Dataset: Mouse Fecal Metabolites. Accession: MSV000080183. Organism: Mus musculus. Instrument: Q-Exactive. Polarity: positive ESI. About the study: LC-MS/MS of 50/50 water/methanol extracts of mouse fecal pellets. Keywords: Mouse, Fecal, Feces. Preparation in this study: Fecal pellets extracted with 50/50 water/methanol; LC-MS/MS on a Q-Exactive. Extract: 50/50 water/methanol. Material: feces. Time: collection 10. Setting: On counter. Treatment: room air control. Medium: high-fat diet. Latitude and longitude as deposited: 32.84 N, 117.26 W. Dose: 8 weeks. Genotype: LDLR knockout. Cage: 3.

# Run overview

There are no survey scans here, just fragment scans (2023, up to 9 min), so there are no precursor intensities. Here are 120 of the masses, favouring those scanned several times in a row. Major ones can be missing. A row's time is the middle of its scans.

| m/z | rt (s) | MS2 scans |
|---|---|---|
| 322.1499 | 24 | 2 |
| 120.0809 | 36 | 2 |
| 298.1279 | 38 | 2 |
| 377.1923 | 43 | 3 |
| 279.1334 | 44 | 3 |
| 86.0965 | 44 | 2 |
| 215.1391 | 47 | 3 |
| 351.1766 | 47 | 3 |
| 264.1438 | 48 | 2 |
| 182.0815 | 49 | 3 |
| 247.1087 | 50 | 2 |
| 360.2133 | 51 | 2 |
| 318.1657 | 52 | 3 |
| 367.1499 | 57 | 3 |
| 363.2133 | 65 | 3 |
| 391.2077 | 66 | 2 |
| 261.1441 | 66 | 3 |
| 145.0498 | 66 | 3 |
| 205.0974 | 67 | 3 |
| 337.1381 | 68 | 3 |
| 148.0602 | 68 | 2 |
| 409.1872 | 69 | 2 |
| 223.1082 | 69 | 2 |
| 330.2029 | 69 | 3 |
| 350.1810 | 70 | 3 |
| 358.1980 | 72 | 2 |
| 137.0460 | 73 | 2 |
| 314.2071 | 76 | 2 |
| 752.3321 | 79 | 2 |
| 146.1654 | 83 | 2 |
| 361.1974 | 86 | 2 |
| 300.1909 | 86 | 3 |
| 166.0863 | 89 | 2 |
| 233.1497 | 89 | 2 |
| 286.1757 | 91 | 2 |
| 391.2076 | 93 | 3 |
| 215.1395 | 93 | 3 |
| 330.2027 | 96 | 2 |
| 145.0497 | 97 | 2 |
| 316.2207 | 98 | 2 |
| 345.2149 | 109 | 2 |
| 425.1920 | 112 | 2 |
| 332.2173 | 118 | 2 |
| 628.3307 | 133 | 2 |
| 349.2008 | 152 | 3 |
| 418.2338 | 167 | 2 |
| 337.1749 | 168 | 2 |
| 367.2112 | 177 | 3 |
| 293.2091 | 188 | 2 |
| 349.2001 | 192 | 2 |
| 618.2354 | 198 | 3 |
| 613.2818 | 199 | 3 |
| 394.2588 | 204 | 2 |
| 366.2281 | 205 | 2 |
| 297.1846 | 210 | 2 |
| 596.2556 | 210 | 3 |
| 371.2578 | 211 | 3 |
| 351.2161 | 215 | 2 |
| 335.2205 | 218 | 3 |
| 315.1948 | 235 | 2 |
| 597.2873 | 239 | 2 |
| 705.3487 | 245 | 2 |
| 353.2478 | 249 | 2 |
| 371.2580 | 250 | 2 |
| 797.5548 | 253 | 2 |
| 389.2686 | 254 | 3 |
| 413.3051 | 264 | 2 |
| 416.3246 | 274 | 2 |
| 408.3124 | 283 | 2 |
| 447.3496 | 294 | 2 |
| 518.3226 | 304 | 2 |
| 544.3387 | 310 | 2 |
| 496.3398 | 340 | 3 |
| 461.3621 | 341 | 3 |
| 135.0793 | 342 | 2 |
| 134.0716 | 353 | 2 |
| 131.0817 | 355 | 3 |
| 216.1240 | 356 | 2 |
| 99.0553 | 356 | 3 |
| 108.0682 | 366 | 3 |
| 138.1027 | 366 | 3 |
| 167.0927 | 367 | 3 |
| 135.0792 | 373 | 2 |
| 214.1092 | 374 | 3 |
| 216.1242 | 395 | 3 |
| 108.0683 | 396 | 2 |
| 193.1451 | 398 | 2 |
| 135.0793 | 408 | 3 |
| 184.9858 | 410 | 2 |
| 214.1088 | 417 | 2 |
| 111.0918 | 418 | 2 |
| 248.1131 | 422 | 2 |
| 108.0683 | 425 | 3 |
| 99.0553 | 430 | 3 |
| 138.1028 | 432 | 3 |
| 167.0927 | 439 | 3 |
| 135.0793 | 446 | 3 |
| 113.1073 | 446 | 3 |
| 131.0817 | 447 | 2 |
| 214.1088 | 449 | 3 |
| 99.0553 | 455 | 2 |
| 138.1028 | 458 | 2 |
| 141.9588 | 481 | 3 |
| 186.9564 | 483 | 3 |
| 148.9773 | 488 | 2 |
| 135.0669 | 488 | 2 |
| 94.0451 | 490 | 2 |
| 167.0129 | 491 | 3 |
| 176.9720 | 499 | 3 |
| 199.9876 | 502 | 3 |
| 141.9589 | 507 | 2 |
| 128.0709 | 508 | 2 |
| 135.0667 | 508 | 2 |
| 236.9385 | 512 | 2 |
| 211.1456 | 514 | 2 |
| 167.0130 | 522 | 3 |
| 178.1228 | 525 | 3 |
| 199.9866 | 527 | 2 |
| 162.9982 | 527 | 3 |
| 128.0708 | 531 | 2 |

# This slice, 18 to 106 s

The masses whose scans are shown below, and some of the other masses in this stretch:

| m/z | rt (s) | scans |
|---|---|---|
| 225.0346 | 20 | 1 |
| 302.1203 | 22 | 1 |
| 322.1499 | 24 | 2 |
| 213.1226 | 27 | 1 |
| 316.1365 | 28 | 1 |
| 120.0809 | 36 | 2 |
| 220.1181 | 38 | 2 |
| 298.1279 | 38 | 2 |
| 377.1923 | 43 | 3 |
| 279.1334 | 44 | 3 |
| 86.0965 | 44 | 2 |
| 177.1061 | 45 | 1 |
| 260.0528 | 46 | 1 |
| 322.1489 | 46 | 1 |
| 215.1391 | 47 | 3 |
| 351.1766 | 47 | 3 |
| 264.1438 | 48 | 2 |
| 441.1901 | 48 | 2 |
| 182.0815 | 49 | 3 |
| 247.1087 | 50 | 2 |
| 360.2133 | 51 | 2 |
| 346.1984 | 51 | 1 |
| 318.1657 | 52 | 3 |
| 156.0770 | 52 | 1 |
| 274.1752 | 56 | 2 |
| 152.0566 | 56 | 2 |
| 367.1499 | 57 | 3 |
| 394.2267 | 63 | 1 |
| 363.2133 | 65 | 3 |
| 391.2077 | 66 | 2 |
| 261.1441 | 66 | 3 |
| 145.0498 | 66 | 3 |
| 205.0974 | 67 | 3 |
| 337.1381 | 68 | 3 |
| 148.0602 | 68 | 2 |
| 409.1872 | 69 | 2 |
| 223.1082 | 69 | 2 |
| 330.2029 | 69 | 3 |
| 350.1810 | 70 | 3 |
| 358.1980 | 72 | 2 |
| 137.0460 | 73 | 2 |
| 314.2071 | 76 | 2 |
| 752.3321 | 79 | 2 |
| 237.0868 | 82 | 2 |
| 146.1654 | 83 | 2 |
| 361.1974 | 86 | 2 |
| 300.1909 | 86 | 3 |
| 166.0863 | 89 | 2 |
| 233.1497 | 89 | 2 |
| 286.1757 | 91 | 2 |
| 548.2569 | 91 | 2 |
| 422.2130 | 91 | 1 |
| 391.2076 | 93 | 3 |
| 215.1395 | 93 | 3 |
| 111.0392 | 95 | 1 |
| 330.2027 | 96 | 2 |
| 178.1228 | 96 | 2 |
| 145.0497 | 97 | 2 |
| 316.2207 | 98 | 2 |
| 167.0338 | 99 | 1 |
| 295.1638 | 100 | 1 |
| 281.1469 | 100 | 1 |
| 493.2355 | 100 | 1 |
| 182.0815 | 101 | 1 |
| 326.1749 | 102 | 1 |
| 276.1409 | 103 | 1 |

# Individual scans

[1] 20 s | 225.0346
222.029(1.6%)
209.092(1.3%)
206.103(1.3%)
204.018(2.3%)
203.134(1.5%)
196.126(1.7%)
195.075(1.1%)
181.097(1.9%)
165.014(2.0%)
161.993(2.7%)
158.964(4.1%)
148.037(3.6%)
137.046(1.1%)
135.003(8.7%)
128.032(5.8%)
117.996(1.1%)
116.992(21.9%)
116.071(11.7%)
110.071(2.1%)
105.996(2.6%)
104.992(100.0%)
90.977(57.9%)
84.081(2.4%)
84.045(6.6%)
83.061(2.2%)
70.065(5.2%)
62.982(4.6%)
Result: Fragments with one fitting formula: 84.045 C4H6NO+.

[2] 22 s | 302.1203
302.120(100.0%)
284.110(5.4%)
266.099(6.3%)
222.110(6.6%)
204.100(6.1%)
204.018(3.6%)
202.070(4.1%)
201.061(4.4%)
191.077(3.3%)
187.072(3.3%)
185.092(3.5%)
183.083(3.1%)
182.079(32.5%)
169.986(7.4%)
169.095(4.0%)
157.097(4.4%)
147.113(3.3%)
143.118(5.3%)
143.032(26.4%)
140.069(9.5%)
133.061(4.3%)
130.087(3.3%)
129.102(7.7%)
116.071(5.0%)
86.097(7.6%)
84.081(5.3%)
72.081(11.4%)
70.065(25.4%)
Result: Best ion formula, uncertain: C11H21NNaO7+.
Structure candidates for C11H21NO7 [M+Na]+, most likely first: CC(C)C(NC(C=O)C(O)C(O)C(O)CO)C(=O)O (19%); not listed (81%)
Annotated peaks: 302.120 precursor; 284.110 C11H19NNaO6+; 222.110 C10H17NNaO3+; 182.079 C7H13NNaO3+; 143.032 C4H8NaO4+; 140.069 C5H11NNaO2+; 130.087 C6H12NO2+; 116.071 C5H10NO2+; 86.097 C5H12N+; 84.081 C5H10N+; 72.081 C4H10N+; 70.065 C4H8N+

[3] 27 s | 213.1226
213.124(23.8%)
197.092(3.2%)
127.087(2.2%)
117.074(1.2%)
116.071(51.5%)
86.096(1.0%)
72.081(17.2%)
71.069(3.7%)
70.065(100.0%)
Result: [M+H]+ of C10H16N2O3; a weak lead is Pro-Pro, O=C(O)C1CCCN1C(=O)C1CCCN1 or something close to it. Class: Carboxylic acids and derivatives.
Annotated peaks: 213.124 precursor; 116.071 C5H10NO2+; 72.081 C4H10N+; 70.065 C4H8N+

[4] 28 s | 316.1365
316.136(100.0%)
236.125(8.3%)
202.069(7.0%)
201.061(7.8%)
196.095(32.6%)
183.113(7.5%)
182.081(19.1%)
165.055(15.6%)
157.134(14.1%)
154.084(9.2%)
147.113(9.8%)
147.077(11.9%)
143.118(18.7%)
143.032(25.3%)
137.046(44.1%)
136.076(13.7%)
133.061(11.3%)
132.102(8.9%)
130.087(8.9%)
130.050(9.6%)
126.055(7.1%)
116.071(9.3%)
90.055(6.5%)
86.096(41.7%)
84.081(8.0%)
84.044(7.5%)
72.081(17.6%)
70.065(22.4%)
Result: [M+Na]+ of C12H23NO7; a weak lead is CC(C)CC(NC(C=O)C(O)C(O)C(O)CO)C(=O)O or something close to it.
Structure candidates for C12H23NO7 [M+Na]+, most likely first: CC(C)CC(NC(C=O)C(O)C(O)C(O)CO)C(=O)O (33%); CCC(C)C(NC(C=O)C(O)C(O)C(O)CO)C(=O)O (in silico) (6%); not listed (61%)
Annotated peaks: 316.136 precursor; 236.125 C11H19NNaO3+; 202.069 C6H13NNaO5+; 196.095 C8H15NNaO3+; 182.081 C9H12NO3+; 165.055 C9H9O3+; 154.084 C6H13NNaO2+; 143.032 C4H8NaO4+; 136.076 C8H10NO+; 132.102 C6H14NO2+; 130.087 C6H12NO2+; 130.050 C5H8NO3+; 126.055 C6H8NO2+; 116.071 C5H10NO2+; 90.055 C3H8NO2+; 86.096 C5H12N+; 84.081 C5H10N+; 84.044 C4H6NO+; 72.081 C4H10N+; 70.065 C4H8N+

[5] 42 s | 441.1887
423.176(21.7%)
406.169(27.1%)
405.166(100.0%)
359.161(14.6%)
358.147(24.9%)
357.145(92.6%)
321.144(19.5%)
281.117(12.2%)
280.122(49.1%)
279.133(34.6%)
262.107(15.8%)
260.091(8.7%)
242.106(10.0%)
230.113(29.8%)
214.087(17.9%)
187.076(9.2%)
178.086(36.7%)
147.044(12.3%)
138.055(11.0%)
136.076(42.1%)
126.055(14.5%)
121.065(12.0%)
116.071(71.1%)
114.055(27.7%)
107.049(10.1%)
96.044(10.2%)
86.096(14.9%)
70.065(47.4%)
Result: Best ion formula, uncertain: C20H29N2O9+.
Structure candidates for C20H28N2O9 [M+H]+, most likely first: O=C(CNC(Cc1ccc(O)cc1)C(=O)N1CCCC1C(=O)O)C(O)C(O)C(O)CO (in silico) (8%); NC(Cc1ccc(O)cc1)C(=O)N1CCCC1C(=O)OCC1OC(O)C(O)C(O)C1O (5%); O=C(O)C1CCCN1C(=O)C(Cc1ccc(O)cc1)NCC1(O)OC(CO)C(O)C1O (in silico) (3%); not listed (84%)
Annotated peaks: 423.176 C20H27N2O8+; 405.166 C20H25N2O7+; 359.161 C19H23N2O5+; 357.145 C19H21N2O5+; 321.144 C16H21N2O5+; 281.117 C18H17O3+; 280.122 C17H16N2O2+•; 279.133 C14H19N2O4+; 262.107 C14H16NO4+; 260.091 C14H14NO4+; 242.106 C14H14N2O2+•; 214.087 C13H12NO2+; 187.076 C12H11O2+; 178.086 C10H12NO2+; 147.044 C9H7O2+; 138.055 C7H8NO2+; 136.076 C8H10NO+; 126.055 C6H8NO2+; 121.065 C8H9O+; 116.071 C5H10NO2+; 114.055 C5H8NO2+; 107.049 C7H7O+; 96.044 C5H6NO+; 86.096 C5H12N+; 70.065 C4H8N+

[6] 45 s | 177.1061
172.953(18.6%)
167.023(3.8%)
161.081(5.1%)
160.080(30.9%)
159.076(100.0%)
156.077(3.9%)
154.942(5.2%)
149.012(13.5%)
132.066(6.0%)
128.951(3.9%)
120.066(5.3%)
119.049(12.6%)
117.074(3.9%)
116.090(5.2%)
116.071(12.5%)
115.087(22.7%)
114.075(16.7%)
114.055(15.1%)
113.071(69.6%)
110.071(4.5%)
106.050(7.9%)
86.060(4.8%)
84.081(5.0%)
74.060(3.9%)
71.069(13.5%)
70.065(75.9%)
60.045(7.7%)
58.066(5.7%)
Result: Likely Citrulline, NC(=O)NCCCC(N)C(=O)O (C6H13N3O3, [M+H]+). Class: Carboxylic acids and derivatives. What was isolated is the M+1 isotope of that ion.

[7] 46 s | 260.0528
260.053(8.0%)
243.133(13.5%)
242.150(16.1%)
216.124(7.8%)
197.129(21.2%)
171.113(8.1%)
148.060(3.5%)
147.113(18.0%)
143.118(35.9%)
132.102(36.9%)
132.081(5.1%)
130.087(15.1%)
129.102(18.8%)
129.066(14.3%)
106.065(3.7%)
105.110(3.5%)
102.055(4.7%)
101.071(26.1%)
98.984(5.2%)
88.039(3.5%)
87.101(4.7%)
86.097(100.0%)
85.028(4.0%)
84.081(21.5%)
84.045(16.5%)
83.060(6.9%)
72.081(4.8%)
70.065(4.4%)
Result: Fragments with one fitting formula: 132.081 C9H10N+, 101.071 C4H9N2O+, 84.045 C4H6NO+, 83.060 C4H7N2+.

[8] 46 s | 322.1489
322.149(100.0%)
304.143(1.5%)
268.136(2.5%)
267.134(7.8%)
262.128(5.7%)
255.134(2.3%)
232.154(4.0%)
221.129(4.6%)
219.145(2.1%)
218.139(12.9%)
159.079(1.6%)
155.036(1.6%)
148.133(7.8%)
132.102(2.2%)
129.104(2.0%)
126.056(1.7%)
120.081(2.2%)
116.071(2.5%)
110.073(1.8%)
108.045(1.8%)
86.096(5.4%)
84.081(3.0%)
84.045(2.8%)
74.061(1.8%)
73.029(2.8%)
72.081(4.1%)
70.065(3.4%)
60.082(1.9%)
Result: C13H24NO8+; most likely C13H24NO8 as [M]+. No structure assigned.
Structure candidates for C13H24NO8 [M]+, most likely first: C[N+](C)(C)CCOCCOC(=O)CC(O)(CC(=O)O)C(=O)O (in silico) (15%); not listed (85%)
Annotated peaks: 322.149 precursor; 262.128 C11H20NO6+; 232.154 C11H22NO4+; 218.139 C10H20NO4+; 148.133 C7H18NO2+; 132.102 C6H14NO2+; 126.056 C6H8NO2+; 120.081 C8H10N+; 116.071 C5H10NO2+; 108.045 C6H6NO+; 86.096 C5H12N+; 84.081 C5H10N+; 84.045 C4H6NO+; 74.061 C3H8NO+; 73.029 C3H5O2+; 72.081 C4H10N+; 70.065 C4H8N+; 60.082 C3H10N+

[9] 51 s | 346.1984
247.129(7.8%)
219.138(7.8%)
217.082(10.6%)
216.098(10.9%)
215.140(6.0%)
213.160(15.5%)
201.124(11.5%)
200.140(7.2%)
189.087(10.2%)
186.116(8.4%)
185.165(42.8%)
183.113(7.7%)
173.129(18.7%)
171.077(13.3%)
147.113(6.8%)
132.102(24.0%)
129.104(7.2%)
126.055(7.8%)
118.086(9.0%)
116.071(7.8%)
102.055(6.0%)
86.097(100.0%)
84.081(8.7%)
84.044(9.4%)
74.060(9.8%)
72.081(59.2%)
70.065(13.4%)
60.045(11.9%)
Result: C15H28N3O6+; most likely C15H27N3O6 as [M+H]+. No structure assigned. Class: Polypeptides.
Structure candidates for C15H27N3O6 [M+H]+, most likely first: Val-Leu-Asp, CC(C)CC(NC(=O)C(N)C(C)C)C(=O)NC(CC(=O)O)C(=O)O (11%); Val-Ile-Asp, CCC(C)C(NC(=O)C(N)C(C)C)C(=O)NC(CC(=O)O)C(=O)O (5%); Leu-Val-Asp, CC(C)CC(N)C(=O)NC(C(=O)NC(CC(=O)O)C(=O)O)C(C)C (3%); not listed (81%)
Annotated peaks: 247.129 C10H19N2O5+; 219.138 C14H19O2+; 217.082 C8H13N2O5+; 216.098 C8H14N3O4+; 215.140 C10H19N2O3+; 213.160 C11H21N2O2+; 201.124 C9H17N2O3+; 200.140 C9H18N3O2+; 189.087 C7H13N2O4+; 185.165 C10H21N2O+; 183.113 C9H15N2O2+; 173.129 C8H17N2O2+; 171.077 C7H11N2O3+; 147.113 C6H15N2O2+; 132.102 C6H14NO2+; 126.055 C6H8NO2+; 118.086 C5H12NO2+; 116.071 C5H10NO2+; 102.055 C4H8NO2+; 86.097 C5H12N+; 84.081 C5H10N+; 84.044 C4H6NO+; 74.060 C3H8NO+; 72.081 C4H10N+; 70.065 C4H8N+; 60.045 C2H6NO+

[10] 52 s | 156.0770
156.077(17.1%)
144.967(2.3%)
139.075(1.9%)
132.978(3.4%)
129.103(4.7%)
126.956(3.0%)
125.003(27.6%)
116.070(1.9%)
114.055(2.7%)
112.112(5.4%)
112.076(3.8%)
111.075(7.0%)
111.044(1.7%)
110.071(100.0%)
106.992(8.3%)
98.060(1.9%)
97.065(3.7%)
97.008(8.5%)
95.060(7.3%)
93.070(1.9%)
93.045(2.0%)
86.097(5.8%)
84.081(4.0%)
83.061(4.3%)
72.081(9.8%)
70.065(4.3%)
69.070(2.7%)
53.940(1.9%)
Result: Likely histidine, NC(Cc1c[nH]cn1)C(=O)O (C6H9N3O2, [M+H]+). Class: Carboxylic acids and derivatives.
Structure candidates for C6H9N3O2 [M+H]+, most likely first: histidine, NC(Cc1c[nH]cn1)C(=O)O (77%); not listed (23%)
Annotated peaks: 156.077 precursor; 110.071 C5H8N3+ histidine immonium; 95.060 C5H7N2+; 84.081 C5H10N+; 83.061 C4H7N2+; 72.081 C4H10N+; 70.065 C4H8N+

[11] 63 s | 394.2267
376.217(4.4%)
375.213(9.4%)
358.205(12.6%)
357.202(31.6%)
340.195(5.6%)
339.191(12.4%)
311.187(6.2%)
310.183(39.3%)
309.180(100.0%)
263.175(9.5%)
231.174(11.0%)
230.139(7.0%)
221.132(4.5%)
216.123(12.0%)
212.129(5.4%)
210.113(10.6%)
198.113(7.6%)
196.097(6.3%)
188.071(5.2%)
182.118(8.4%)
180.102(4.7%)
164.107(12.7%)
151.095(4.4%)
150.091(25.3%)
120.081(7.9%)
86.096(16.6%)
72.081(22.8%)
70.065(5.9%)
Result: Fragments with one fitting formula: 120.081 C8H10N+, 86.096 C5H12N+, 72.081 C4H10N+, 70.065 C4H8N+.

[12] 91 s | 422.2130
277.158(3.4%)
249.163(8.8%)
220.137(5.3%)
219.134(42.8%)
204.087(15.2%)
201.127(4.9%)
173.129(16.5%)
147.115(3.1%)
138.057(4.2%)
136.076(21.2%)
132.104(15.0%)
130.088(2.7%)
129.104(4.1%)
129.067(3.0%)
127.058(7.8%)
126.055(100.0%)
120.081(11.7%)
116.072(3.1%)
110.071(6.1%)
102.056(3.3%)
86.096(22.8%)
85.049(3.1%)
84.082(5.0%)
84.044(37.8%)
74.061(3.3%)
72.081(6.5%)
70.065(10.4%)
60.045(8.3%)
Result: Neutral losses: C8H13NO5 to 219.134. Fragments with one fitting formula: 120.081 C8H10N+, 86.096 C5H12N+, 84.044 C4H6NO+, 72.081 C4H10N+, 70.065 C4H8N+, 60.045 C2H6NO+.

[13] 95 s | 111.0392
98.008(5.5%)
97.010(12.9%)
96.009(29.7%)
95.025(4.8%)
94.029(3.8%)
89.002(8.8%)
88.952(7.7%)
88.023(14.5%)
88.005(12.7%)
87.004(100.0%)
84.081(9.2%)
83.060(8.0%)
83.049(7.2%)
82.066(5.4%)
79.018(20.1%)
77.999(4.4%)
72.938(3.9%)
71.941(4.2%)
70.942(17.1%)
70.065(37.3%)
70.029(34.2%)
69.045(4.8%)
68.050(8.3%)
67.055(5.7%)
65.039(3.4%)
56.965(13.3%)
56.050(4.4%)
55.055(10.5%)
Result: Unknown.

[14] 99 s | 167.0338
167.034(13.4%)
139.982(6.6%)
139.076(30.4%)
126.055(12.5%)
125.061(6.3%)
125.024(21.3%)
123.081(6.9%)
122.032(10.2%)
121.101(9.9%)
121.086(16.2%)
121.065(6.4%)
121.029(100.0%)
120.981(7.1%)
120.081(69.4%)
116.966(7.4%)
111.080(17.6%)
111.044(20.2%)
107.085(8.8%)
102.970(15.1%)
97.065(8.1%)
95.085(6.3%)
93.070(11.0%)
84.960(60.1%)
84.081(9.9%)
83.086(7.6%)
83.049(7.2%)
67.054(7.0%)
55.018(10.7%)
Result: Neutral losses: C2H2O to 125.024, CH2O2 to 121.029. Fragments with one fitting formula: 55.018 C3H3O+.

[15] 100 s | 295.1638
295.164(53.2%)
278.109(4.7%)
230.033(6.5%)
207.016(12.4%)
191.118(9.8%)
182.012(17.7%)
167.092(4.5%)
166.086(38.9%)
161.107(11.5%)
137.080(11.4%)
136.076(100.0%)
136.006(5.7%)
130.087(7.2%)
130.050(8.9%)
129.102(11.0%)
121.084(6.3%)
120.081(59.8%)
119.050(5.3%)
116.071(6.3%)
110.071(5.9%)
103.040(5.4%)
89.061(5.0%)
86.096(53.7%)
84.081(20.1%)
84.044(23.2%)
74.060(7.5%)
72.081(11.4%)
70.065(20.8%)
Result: Likely H-Tyr-Leu-OH, CC(C)CC(NC(=O)C(N)Cc1ccc(O)cc1)C(=O)O or a close isomer (C15H22N2O4, [M+H]+). Class: Carboxylic acids and derivatives.
Annotated peaks: 295.164 precursor; 191.118 C11H15N2O+; 166.086 C9H12NO2+; 161.107 C10H13N2+; 136.076 C8H10NO+; 130.087 C6H12NO2+; 130.050 C5H8NO3+; 129.102 C6H13N2O+; 120.081 C8H10N+; 119.050 C8H7O+; 116.071 C5H10NO2+; 103.040 C4H7O3+; 86.096 C5H12N+; 84.081 C5H10N+; 84.044 C4H6NO+; 74.060 C3H8NO+; 72.081 C4H10N+; 70.065 C4H8N+

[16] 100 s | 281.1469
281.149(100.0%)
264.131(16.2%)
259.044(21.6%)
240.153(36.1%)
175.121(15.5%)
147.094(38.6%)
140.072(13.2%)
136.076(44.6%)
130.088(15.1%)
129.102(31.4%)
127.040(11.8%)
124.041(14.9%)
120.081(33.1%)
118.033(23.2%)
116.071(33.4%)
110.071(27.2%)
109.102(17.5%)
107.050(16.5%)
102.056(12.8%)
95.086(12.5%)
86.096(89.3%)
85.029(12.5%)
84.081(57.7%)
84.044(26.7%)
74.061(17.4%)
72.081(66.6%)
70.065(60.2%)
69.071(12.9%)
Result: C14H21N2O4+; most likely C14H20N2O4 as [M+H]+. No structure assigned. Class: Carboxylic acids and derivatives.
Annotated peaks: 281.149 precursor; 136.076 C8H10NO+; 129.102 C6H13N2O+; 127.040 C6H7O3+; 124.041 C6H6NO2+; 120.081 C8H10N+; 116.071 C5H10NO2+; 109.102 C8H13+; 107.050 C7H7O+; 102.056 C4H8NO2+; 95.086 C7H11+; 86.096 C5H12N+; 85.029 C4H5O2+; 84.081 C5H10N+; 84.044 C4H6NO+; 74.061 C3H8NO+; 72.081 C4H10N+; 70.065 C4H8N+; 69.071 C5H9+

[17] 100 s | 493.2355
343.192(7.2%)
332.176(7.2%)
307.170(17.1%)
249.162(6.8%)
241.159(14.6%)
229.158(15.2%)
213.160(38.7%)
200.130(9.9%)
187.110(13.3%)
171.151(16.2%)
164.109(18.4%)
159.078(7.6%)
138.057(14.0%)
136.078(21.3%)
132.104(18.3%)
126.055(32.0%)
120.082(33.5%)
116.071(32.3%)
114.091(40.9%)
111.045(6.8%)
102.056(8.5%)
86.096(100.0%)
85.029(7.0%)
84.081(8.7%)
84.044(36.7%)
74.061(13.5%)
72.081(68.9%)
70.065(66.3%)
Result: Best ion formula, uncertain: C20H34N6NaO7+. Another ion of the same compound would help confirm this.
Annotated peaks: 343.192 C10H27N6O7+; 307.170 C8H24N6NaO5+; 213.160 C11H21N2O2+; 187.110 C11H16NaO+; 159.078 C9H12NaO+; 126.055 C6H8NO2+; 116.071 C5H10NO2+; 114.091 C6H12NO+; 111.045 C6H7O2+; 102.056 C4H8NO2+; 86.096 C5H12N+; 85.029 C4H5O2+; 84.081 C5H10N+; 84.044 C4H6NO+; 74.061 C3H8NO+; 72.081 C4H10N+; 70.065 C4H8N+

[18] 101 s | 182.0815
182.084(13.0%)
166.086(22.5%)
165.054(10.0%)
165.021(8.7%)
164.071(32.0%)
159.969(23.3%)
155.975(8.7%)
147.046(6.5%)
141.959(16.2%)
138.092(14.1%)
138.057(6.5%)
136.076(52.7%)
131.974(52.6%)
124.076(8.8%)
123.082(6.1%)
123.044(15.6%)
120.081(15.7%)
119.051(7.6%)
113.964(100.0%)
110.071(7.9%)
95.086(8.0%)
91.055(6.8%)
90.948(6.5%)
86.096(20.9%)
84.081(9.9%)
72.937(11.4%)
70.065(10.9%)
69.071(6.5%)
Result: C9H12NO3+; most likely C9H11NO3 as [M+H]+. No structure assigned.

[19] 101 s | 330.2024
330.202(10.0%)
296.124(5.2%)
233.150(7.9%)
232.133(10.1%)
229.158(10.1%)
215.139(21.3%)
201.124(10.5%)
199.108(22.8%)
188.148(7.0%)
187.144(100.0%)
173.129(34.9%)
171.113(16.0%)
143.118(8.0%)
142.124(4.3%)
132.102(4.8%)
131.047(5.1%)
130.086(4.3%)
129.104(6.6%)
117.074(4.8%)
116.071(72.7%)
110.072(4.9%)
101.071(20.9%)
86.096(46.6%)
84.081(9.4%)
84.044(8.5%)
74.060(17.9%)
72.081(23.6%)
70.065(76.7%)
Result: C15H28N3O5+; most likely C15H27N3O5 as [M+H]+. No structure assigned. Class: Carboxylic acids and derivatives.
Structure candidates for C15H27N3O5 [M+H]+, most likely first: Thr-Ile-Pro, CCC(C)C(NC(=O)C(N)C(C)O)C(=O)N1CCCC1C(=O)O (17%); Thr-Leu-Pro, CC(C)CC(NC(=O)C(N)C(C)O)C(=O)N1CCCC1C(=O)O (9%); not listed (74%)
Annotated peaks: 330.202 precursor; 233.150 C10H21N2O4+; 232.133 C14H18NO2+; 229.158 C14H19N3+•; 215.139 C10H19N2O3+; 201.124 C9H17N2O3+; 199.108 C9H15N2O3+; 187.144 C9H19N2O2+; 173.129 C8H17N2O2+; 171.113 C8H15N2O2+; 143.118 C7H15N2O+; 132.102 C6H14NO2+; 130.086 C6H12NO2+; 116.071 C5H10NO2+; 110.072 C5H8N3+; 101.071 C4H9N2O+; 86.096 C5H12N+; 84.081 C5H10N+; 84.044 C4H6NO+; 74.060 C3H8NO+; 72.081 C4H10N+; 70.065 C4H8N+

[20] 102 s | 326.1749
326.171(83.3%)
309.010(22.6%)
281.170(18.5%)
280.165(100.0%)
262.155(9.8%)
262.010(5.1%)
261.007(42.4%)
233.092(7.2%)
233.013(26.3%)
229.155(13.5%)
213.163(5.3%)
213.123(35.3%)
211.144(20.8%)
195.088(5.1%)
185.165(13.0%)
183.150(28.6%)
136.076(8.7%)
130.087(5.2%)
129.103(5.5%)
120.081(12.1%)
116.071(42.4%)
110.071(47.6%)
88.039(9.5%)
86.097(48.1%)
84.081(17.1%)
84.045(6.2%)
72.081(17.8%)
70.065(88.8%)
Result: Fragments with one fitting formula: 120.081 C8H10N+, 116.071 C5H10NO2+, 88.039 C3H6NO2+, 86.097 C5H12N+, 84.081 C5H10N+, 84.045 C4H6NO+, 72.081 C4H10N+, 70.065 C4H8N+.

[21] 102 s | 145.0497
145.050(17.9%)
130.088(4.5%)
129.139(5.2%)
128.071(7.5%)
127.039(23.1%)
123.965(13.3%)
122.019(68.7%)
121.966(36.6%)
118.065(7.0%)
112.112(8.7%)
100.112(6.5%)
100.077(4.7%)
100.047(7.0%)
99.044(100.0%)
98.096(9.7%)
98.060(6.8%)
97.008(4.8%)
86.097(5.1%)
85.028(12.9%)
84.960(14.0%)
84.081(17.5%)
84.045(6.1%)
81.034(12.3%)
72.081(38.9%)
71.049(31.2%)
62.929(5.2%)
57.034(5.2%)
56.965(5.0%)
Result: Neutral losses: H2O to 127.039, CH2O2 to 99.044, C2H4O2 to 85.028, C2H2O3 to 71.049. Fragments with one fitting formula: 85.028 C4H5O2+, 84.045 C4H6NO+, 57.034 C3H5O+.

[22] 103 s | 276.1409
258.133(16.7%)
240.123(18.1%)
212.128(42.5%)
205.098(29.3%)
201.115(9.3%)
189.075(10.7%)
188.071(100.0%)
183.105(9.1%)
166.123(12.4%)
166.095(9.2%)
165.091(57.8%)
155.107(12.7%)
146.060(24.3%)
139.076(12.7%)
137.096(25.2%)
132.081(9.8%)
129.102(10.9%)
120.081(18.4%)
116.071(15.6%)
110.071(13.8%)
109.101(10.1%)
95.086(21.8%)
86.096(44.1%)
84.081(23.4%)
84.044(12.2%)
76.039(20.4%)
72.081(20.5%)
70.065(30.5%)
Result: Fragments with one fitting formula: 132.081 C9H10N+, 120.081 C8H10N+, 109.101 C8H13+, 95.086 C7H11+, 86.096 C5H12N+, 84.081 C5H10N+, 84.044 C4H6NO+, 76.039 C2H6NO2+, 72.081 C4H10N+, 70.065 C4H8N+.

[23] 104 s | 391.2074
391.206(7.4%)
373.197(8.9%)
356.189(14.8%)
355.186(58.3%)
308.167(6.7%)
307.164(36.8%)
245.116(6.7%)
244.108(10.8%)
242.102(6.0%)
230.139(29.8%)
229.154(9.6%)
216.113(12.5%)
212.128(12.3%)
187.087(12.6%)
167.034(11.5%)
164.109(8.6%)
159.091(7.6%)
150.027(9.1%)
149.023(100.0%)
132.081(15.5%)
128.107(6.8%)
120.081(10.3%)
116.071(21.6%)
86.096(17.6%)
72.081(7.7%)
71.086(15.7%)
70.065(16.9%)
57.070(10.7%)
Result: Best ion formula, uncertain: C17H31N2O8+. Class: Carboxylic acids and derivatives. A better scan would help confirm this.
Annotated peaks: 391.206 precursor; 373.197 C17H29N2O7+; 355.186 C17H27N2O6+; 307.164 C16H23N2O4+; 245.116 C15H17O3+; 242.102 C11H16NO5+; 230.139 C11H20NO4+; 229.154 C11H21N2O3+; 212.128 C11H18NO3+; 187.087 C11H11N2O+; 167.034 C8H7O4+; 159.091 C10H11N2+; 149.023 C8H5O3+; 132.081 C9H10N+; 128.107 C7H14NO+; 120.081 C8H10N+; 116.071 C5H10NO2+; 86.096 C5H12N+; 72.081 C4H10N+; 71.086 C5H11+; 70.065 C4H8N+; 57.070 C4H9+

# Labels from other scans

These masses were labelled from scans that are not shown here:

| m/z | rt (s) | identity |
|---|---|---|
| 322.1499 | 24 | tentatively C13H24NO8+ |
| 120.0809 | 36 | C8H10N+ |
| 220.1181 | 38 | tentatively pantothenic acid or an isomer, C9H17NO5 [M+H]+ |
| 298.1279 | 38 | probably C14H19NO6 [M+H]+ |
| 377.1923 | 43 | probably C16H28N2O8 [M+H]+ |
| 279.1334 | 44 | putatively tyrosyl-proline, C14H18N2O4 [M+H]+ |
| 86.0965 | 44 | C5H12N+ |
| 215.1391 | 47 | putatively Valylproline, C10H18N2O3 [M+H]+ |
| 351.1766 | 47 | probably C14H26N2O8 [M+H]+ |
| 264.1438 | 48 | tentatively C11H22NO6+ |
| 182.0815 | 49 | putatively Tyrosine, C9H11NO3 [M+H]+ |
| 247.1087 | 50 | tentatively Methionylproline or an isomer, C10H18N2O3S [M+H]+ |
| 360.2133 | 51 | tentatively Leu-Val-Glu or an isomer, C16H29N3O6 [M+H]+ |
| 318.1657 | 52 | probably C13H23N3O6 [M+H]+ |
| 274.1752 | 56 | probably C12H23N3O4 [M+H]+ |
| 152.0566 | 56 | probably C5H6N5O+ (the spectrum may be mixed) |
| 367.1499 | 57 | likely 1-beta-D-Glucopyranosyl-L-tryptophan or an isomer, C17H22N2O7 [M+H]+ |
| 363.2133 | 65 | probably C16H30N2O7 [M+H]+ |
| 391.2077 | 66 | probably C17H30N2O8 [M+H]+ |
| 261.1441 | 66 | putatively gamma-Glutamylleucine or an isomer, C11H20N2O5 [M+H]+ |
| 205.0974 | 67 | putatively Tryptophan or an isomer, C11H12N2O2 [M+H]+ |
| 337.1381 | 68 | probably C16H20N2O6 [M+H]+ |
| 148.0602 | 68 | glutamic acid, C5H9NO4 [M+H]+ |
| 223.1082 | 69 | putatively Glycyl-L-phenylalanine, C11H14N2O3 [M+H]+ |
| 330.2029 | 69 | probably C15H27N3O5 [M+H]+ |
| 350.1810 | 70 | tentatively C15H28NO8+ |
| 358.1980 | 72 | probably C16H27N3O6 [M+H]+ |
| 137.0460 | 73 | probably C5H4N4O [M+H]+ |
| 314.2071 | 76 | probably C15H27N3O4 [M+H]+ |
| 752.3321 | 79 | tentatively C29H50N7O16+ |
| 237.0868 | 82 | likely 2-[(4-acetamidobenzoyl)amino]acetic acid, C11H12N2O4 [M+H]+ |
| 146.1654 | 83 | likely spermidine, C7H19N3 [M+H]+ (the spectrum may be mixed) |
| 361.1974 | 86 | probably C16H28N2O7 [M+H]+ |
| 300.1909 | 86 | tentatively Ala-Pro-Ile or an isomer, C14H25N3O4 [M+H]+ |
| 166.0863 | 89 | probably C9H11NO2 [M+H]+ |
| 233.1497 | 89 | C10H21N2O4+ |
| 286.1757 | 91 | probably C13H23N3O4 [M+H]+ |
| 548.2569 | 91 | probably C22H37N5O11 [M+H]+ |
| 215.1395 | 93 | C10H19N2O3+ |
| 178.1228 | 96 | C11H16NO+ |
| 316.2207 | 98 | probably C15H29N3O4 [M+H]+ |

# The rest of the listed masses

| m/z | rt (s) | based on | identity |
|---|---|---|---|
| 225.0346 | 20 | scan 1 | unknown |
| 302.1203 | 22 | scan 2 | tentatively C11H21NNaO7+ |
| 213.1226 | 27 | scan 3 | tentatively Pro-Pro or an isomer, C10H16N2O3 [M+H]+ |
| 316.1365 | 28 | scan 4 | tentatively CC(C)CC(NC(C=O)C(O)C(O)C(O)CO)C(=O)O or an isomer, C12H23NO7 [M+Na]+ |
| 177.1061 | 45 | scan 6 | perhaps an isotope peak of C6H14N3O3+ |
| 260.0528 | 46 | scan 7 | unknown |
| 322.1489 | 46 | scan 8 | probably C13H24NO8 [M]+ |
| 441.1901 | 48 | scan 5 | tentatively C20H29N2O9+ |
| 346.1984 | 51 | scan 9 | probably C15H27N3O6 [M+H]+ |
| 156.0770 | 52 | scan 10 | likely histidine, C6H9N3O2 [M+H]+ |
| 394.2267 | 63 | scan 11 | unknown |
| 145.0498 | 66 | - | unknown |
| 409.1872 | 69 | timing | probably [2M+H]+ of the molecule that gives 205.0974 (putatively Tryptophan or an isomer) |
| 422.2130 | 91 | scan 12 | unknown |
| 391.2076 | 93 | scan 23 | tentatively C17H31N2O8+ |
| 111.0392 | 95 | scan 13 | unknown |
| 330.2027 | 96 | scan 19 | probably C15H27N3O5 [M+H]+ |
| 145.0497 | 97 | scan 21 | unknown |
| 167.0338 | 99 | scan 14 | unknown |
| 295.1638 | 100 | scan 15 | likely H-Tyr-Leu-OH or an isomer, C15H22N2O4 [M+H]+ |
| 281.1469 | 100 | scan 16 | probably C14H20N2O4 [M+H]+ |
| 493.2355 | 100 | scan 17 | tentatively C20H34N6NaO7+ |
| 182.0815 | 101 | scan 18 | probably C9H11NO3 [M+H]+ |
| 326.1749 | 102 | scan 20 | unknown |
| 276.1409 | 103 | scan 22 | unknown |

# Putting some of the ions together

- At 67 s, 2 masses probably come from one molecule, putatively Tryptophan or an isomer (C11H12N2O2): 205.0974 [M+H]+ and 409.1872 [2M+H]+.